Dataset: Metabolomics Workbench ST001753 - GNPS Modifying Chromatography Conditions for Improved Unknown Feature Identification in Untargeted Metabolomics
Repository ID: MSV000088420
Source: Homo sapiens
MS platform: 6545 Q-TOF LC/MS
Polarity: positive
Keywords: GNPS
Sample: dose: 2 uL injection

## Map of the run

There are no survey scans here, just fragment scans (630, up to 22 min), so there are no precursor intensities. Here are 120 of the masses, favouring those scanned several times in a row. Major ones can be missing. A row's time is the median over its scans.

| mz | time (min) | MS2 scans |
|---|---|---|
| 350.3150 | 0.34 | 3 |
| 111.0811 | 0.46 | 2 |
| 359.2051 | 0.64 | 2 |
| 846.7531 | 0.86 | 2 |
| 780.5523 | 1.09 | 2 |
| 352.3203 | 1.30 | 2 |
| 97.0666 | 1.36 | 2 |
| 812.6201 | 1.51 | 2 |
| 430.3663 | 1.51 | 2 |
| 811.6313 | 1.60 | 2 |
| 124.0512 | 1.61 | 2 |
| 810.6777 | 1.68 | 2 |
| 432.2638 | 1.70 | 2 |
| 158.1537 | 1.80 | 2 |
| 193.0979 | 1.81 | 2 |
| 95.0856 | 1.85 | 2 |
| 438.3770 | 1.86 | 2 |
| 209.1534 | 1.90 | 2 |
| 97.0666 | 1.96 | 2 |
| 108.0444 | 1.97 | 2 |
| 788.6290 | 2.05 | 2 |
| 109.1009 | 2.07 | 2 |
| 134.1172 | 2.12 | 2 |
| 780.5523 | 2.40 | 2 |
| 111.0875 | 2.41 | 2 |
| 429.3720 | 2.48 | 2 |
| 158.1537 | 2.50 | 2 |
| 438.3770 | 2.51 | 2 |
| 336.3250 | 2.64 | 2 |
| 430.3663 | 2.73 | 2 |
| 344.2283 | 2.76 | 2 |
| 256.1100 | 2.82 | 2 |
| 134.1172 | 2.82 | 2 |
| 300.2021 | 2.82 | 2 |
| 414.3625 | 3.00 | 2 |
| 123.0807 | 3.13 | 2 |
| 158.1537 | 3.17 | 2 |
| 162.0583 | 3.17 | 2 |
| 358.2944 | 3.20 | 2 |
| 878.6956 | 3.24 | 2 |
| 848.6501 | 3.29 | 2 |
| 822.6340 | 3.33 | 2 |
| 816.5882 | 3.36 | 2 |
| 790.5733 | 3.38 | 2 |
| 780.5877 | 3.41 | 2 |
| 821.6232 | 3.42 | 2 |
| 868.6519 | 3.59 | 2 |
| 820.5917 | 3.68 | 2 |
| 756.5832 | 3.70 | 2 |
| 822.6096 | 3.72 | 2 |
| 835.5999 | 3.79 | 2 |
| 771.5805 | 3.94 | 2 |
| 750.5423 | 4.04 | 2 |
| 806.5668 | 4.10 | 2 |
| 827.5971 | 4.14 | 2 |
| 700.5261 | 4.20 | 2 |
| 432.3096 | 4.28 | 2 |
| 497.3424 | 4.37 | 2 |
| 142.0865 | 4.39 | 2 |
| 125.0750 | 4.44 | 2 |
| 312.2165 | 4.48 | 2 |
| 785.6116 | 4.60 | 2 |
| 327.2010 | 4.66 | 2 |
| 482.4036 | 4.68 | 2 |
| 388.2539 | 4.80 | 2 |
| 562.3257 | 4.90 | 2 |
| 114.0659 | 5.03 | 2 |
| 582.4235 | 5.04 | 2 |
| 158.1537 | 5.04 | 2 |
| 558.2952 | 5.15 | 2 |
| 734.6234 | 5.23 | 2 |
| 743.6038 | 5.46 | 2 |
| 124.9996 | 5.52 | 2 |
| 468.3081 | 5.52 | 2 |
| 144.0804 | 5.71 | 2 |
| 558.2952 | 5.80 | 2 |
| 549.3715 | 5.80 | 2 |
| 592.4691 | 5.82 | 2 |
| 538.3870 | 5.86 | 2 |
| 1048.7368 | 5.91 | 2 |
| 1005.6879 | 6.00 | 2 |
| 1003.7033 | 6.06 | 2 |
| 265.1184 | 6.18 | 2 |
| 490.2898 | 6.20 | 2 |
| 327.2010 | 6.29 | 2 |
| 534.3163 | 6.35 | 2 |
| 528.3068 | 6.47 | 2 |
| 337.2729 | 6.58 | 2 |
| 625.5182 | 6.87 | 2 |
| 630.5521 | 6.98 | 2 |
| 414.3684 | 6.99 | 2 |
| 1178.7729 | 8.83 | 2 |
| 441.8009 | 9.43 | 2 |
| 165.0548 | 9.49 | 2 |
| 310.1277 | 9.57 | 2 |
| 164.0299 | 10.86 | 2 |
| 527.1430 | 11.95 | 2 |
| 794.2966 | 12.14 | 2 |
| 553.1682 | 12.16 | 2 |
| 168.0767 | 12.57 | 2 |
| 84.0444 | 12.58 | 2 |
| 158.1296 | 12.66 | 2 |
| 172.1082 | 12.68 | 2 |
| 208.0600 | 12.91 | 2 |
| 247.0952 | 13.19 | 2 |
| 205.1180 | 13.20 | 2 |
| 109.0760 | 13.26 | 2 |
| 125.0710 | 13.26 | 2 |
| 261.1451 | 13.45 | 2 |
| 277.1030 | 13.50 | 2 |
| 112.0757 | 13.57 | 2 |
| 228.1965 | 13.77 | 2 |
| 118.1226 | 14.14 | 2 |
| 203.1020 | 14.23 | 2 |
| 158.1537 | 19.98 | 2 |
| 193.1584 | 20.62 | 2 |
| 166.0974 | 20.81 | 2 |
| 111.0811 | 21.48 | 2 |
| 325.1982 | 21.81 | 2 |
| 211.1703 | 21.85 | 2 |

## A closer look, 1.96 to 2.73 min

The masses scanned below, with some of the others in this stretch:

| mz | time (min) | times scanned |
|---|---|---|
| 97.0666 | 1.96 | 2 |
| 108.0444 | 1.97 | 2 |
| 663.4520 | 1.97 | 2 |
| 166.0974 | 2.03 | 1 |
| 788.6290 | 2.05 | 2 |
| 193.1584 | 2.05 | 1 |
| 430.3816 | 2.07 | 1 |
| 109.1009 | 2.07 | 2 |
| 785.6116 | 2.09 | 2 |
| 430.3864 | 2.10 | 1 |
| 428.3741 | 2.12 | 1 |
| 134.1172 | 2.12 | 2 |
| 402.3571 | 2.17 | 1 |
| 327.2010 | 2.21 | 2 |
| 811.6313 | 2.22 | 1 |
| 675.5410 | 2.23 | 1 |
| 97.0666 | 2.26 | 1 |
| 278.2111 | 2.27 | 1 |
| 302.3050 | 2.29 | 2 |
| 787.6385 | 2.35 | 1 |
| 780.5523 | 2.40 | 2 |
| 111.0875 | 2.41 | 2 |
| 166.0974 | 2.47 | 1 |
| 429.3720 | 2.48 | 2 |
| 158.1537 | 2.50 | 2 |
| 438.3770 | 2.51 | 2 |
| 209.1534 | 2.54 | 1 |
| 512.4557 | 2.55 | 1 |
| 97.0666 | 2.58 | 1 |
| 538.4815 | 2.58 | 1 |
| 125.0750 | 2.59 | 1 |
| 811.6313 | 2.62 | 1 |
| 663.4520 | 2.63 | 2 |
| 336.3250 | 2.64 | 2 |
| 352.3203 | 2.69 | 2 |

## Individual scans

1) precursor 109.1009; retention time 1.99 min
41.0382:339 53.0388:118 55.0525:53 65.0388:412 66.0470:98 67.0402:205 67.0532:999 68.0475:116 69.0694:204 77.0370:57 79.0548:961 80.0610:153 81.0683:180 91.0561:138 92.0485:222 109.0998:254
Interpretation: Composition C8H13+; not identified further. Estimated probability 0.99.
Annotated peaks: 109.0998 = C8H13+ precursor; 79.0548 = C6H7+; 69.0694 = C5H9+; 67.0532 = C5H7+; 65.0388 = C5H5+; 53.0388 = C4H5+; 41.0382 = C3H5+

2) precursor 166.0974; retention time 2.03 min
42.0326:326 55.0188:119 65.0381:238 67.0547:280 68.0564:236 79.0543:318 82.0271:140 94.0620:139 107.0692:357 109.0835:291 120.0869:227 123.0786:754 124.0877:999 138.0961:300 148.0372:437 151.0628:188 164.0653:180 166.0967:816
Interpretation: C8H12N3O+; most likely C8H11N3O as [M+H]+. No structure assigned.

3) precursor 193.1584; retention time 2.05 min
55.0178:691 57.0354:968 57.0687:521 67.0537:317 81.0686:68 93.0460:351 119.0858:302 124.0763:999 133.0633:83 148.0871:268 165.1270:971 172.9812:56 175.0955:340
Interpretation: Ion formula probably C13H21O+.

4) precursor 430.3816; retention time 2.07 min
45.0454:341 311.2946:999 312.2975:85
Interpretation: Candidate ion formulas, none certain: C27H48N3O+ 0.17. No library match.

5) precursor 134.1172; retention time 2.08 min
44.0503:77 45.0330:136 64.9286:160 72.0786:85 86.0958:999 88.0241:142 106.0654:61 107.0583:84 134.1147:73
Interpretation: C6H16NO2+; most likely C6H15NO2 as [M+H]+. No structure assigned. A better scan would help confirm this. Estimated probability 0.90.
Annotated peaks: 86.0958 = C5H12N+; 45.0330 = C2H5O+; 44.0503 = C2H6N+

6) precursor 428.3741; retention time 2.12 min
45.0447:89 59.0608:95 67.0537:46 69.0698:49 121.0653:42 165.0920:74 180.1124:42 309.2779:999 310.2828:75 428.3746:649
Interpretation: Ion formula probably C25H50NO4+. Estimated probability 0.85.
Annotated peaks: 428.3746 = C25H50NO4+ precursor; 309.2779 = C20H37O2+; 165.0920 = C10H13O2+; 121.0653 = C8H9O+; 69.0698 = C5H9+; 67.0537 = C5H7+

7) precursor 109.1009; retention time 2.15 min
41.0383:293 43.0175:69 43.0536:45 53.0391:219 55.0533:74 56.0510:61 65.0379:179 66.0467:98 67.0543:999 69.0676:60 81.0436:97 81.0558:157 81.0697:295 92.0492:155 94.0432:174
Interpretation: Composition C8H13+; not identified further. Estimated probability 0.99.
Annotated peaks: 81.0697 = C6H9+; 67.0543 = C5H7+; 65.0379 = C5H5+; 55.0533 = C4H7+; 53.0391 = C4H5+; 43.0536 = C3H7+; 41.0383 = C3H5+

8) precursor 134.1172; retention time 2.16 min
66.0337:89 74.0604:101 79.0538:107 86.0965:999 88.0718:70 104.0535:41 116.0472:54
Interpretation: C6H16NO2+; most likely C6H15NO2 as [M+H]+. No structure assigned. Estimated probability 0.93. Likely class: Organonitrogen compounds.
Annotated peaks: 86.0965 = C5H12N+; 74.0604 = C3H8NO+

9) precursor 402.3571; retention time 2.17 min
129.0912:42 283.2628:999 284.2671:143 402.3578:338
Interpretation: Candidate ion formulas, none certain: C23H48NO4+ 0.66. Under C23H48NO4+: assigned ions: 283.2628 C18H35O2+, 129.0912 C7H13O2+. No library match.

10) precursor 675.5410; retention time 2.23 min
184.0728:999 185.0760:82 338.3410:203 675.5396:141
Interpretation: [M+H]+ of SM 32:1;O2, C37H75N2O6P (rule-based lipid annotation). Sum composition; the individual chains are not resolved.
Annotated peaks: 675.5396 = C37H76N2O6P+ precursor; 338.3410 = C22H44NO+; 184.0728 = C5H15NO4P+

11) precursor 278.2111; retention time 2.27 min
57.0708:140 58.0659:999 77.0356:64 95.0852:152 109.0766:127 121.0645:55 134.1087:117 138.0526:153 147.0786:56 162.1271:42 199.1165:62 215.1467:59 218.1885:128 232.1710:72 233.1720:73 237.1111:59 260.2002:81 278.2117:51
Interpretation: C17H28NO2+; most likely C17H27NO2 as [M+H]+. No structure assigned. Estimated probability 0.93.
Candidates for C17H27NO2 [M+H]+, with the chance of each: Venlafaxine, COc1ccc(C(CN(C)C)C2(O)CCCCC2)cc1 (39%); Zenidolol, Cc1ccc(OCC(O)C(C)NC(C)C)c2c1CCC2 (3%); something else (58%)
Annotated peaks: 278.2117 = C17H28NO2+ precursor; 260.2002 = C17H26NO+; 232.1710 = C15H22NO+; 218.1885 = C15H24N+; 162.1271 = C11H16N+; 134.1087 = C10H14+•; 121.0645 = C8H9O+; 95.0852 = C7H11+; 58.0659 = C3H8N+; 57.0708 = C4H9+

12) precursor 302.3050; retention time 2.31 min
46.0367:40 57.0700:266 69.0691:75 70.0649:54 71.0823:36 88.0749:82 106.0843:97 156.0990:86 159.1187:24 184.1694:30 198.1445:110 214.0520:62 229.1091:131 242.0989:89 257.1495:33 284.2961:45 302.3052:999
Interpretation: C18H40NO2+; most likely C18H39NO2 as [M+H]+. No structure assigned.

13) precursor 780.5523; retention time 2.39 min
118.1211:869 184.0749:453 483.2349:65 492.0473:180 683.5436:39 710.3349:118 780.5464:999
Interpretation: PC 36:5, C44H78NO8P, [M+H]+; phosphatidylcholine by its class-specific fragments.
Annotated peaks: 780.5464 = C44H79NO8P+ precursor; 184.0749 = C12H10NO+

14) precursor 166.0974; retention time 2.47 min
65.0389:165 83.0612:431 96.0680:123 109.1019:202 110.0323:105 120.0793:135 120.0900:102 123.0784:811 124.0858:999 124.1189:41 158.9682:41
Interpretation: C8H12N3O+; most likely C8H11N3O as [M+H]+. No structure assigned. Estimated probability 0.87.
Annotated peaks: 124.0858 = C6H10N3+; 123.0784 = C6H9N3+•; 83.0612 = C4H7N2+; 65.0389 = C5H5+

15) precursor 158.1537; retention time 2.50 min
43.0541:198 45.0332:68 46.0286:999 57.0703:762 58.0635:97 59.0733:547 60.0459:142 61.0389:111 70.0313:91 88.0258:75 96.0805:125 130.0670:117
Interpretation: C9H20NO+; most likely C9H19NO as [M+H]+. No structure assigned. Estimated probability 0.92.
Annotated peaks: 96.0805 = C6H10N+; 57.0703 = C4H9+; 46.0286 = CH4NO+; 45.0332 = C2H5O+; 43.0541 = C3H7+

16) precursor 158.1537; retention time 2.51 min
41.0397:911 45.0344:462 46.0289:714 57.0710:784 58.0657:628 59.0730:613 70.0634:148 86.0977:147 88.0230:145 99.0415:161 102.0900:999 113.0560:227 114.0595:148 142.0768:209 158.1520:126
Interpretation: C9H20NO+; most likely C9H19NO as [M+H]+. No structure assigned. Estimated probability 0.88.
Annotated peaks: 158.1520 = C9H20NO+ precursor; 102.0900 = C5H12NO+; 58.0657 = C3H8N+; 57.0710 = C4H9+; 46.0289 = CH4NO+; 45.0344 = C2H5O+; 41.0397 = C3H5+

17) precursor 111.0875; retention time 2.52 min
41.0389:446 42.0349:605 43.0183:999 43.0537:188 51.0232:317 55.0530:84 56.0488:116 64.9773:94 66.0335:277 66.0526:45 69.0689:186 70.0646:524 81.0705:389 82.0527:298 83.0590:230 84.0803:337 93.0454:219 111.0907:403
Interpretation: Low-mass fragments fit 43.0537 C3H7+. Formula: undetermined. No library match.

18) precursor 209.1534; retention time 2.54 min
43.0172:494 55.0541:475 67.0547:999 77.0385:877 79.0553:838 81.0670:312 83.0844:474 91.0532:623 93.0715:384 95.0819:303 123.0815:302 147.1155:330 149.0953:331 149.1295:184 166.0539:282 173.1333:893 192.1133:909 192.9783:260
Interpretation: C13H21O2+; most likely C13H20O2 as [M+H]+. No structure assigned. Estimated probability 0.84.
Annotated peaks: 173.1333 = C13H17+; 149.0953 = C10H13O+; 147.1155 = C11H15+; 123.0815 = C8H11O+; 91.0532 = C7H7+; 83.0844 = C6H11+; 79.0553 = C6H7+; 77.0385 = C6H5+; 67.0547 = C5H7+; 55.0541 = C4H7+; 43.0172 = C2H3O+

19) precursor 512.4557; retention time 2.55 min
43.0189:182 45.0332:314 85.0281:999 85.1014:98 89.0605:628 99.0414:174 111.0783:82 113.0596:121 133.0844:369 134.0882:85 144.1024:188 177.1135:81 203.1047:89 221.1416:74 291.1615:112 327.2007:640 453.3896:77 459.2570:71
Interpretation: Low-mass fragments fit 144.1024 C7H14NO2+, 89.0605 C4H9O2+, 85.1014 C6H13+, 85.0281 C4H5O2+, 45.0332 C2H5O+, 43.0189 C2H3O+. Formula: undetermined. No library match.

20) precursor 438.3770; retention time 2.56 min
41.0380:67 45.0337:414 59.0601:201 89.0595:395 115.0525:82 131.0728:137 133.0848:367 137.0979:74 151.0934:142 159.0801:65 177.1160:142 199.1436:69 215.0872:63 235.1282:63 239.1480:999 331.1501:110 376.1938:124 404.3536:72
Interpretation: Low-mass fragments fit 89.0595 C4H9O2+, 59.0601 C2H7N2+, 45.0337 C2H5O+, 41.0380 C3H5+. Formula: undetermined. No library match.

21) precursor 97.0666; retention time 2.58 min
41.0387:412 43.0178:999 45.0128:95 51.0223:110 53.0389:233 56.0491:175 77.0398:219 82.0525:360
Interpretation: Ion formula probably C6H9O+. Estimated probability 0.69.
Candidates for C6H8O [M+H]+, with the chance of each: 2,5-Dimethylfuran, Cc1ccc(C)o1 (14%); something else (86%)
Annotated peaks: 53.0389 = C4H5+; 51.0223 = C4H3+; 43.0178 = C2H3O+; 41.0387 = C3H5+

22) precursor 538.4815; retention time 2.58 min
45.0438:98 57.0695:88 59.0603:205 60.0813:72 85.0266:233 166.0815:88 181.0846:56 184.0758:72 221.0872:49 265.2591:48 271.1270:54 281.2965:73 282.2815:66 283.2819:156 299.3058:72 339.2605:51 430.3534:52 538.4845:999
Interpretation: Low-mass fragments fit 60.0813 C3H10N+, 59.0603 C2H7N2+, 57.0695 C4H9+. Formula: undetermined. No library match.

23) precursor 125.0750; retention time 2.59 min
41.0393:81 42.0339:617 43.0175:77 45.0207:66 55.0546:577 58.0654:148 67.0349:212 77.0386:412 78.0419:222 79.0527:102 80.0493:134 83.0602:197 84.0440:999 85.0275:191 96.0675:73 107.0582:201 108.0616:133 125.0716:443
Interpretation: Formula: undetermined. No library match.

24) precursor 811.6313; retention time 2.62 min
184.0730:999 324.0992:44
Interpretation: Ion formula probably C46H88N2O7P+. Estimated probability 0.82. Likely class: Glycerophospholipids.
Annotated peaks: 184.0730 = C5H15NO4P+

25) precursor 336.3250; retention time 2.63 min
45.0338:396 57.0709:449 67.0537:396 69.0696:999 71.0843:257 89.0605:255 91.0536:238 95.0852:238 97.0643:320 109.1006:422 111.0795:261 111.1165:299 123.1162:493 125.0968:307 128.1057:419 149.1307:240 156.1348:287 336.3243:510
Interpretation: Ion formula probably C22H42NO+. Estimated probability 0.78.
Annotated peaks: 336.3243 = C22H42NO+ precursor; 128.1057 = C7H14NO+; 125.0968 = C8H13O+; 123.1162 = C9H15+; 111.1165 = C8H15+; 111.0795 = C7H11O+; 109.1006 = C8H13+; 97.0643 = C6H9O+; 95.0852 = C7H11+; 91.0536 = C7H7+; 71.0843 = C5H11+; 69.0696 = C5H9+; 67.0537 = C5H7+; 57.0709 = C4H9+; 45.0338 = C2H5O+

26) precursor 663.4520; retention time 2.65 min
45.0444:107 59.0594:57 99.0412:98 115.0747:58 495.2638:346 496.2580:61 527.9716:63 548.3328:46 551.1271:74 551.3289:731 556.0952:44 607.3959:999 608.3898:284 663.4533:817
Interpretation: Composition C42H64O4P+; not identified further. A better scan would help confirm this.

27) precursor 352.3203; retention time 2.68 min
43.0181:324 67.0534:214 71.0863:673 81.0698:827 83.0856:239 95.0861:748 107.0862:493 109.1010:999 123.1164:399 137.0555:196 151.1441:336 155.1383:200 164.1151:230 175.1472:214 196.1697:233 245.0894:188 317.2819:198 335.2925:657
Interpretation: Ion formula probably C22H42NO2+. Estimated probability 0.89.
Annotated peaks: 335.2925 = C22H39O2+; 317.2819 = C22H37O+; 196.1697 = C12H22NO+; 175.1472 = C13H19+; 123.1164 = C9H15+; 109.1010 = C8H13+; 107.0862 = C8H11+; 95.0861 = C7H11+; 83.0856 = C6H11+; 81.0698 = C6H9+; 71.0863 = C5H11+; 67.0534 = C5H7+; 43.0181 = C2H3O+

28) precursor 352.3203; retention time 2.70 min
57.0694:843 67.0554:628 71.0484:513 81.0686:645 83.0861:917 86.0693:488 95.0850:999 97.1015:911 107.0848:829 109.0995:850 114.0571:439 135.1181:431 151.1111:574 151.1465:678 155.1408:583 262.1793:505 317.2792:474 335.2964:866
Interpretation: Ion formula probably C22H42NO2+.

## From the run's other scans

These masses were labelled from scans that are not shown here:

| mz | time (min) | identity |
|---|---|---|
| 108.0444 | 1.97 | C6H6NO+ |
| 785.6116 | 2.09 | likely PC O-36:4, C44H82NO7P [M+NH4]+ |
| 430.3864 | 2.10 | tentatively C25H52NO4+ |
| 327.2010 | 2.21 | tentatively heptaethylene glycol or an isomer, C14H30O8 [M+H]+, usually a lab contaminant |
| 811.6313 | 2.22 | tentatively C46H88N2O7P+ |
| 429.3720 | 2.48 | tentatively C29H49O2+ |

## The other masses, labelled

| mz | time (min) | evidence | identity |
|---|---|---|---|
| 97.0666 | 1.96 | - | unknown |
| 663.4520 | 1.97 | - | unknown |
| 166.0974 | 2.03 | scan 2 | probably C8H11N3O [M+H]+ |
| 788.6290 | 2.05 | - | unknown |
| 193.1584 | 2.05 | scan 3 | tentatively C13H21O+ |
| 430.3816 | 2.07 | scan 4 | unknown |
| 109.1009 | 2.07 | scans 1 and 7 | C8H13+ |
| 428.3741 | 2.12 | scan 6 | tentatively C25H50NO4+ |
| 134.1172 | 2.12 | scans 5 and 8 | probably C6H15NO2 [M+H]+ |
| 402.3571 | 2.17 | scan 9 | unknown |
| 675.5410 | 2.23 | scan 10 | SM 32:1;O2, C37H75N2O6P [M+H]+ |
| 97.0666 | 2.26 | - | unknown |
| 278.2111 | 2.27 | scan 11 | probably C17H27NO2 [M+H]+ |
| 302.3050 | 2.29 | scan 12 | probably C18H39NO2 [M+H]+ |
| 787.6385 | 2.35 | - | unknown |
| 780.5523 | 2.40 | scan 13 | PC 36:5, C44H78NO8P [M+H]+ |
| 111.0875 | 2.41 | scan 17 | unknown |
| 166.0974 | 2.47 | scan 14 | probably C8H11N3O [M+H]+ |
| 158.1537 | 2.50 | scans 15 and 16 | probably C9H19NO [M+H]+ |
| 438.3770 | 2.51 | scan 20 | unknown |
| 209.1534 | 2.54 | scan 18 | probably C13H20O2 [M+H]+ |
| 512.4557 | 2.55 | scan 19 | unknown |
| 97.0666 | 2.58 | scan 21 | tentatively C6H9O+ |
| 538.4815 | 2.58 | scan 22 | unknown |
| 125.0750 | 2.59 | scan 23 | unknown |
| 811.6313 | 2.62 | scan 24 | tentatively C46H88N2O7P+ |
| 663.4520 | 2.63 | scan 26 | probably C42H64O4P+ |
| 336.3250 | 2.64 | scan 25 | tentatively C22H42NO+ |
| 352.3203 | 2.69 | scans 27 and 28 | tentatively C22H42NO2+ |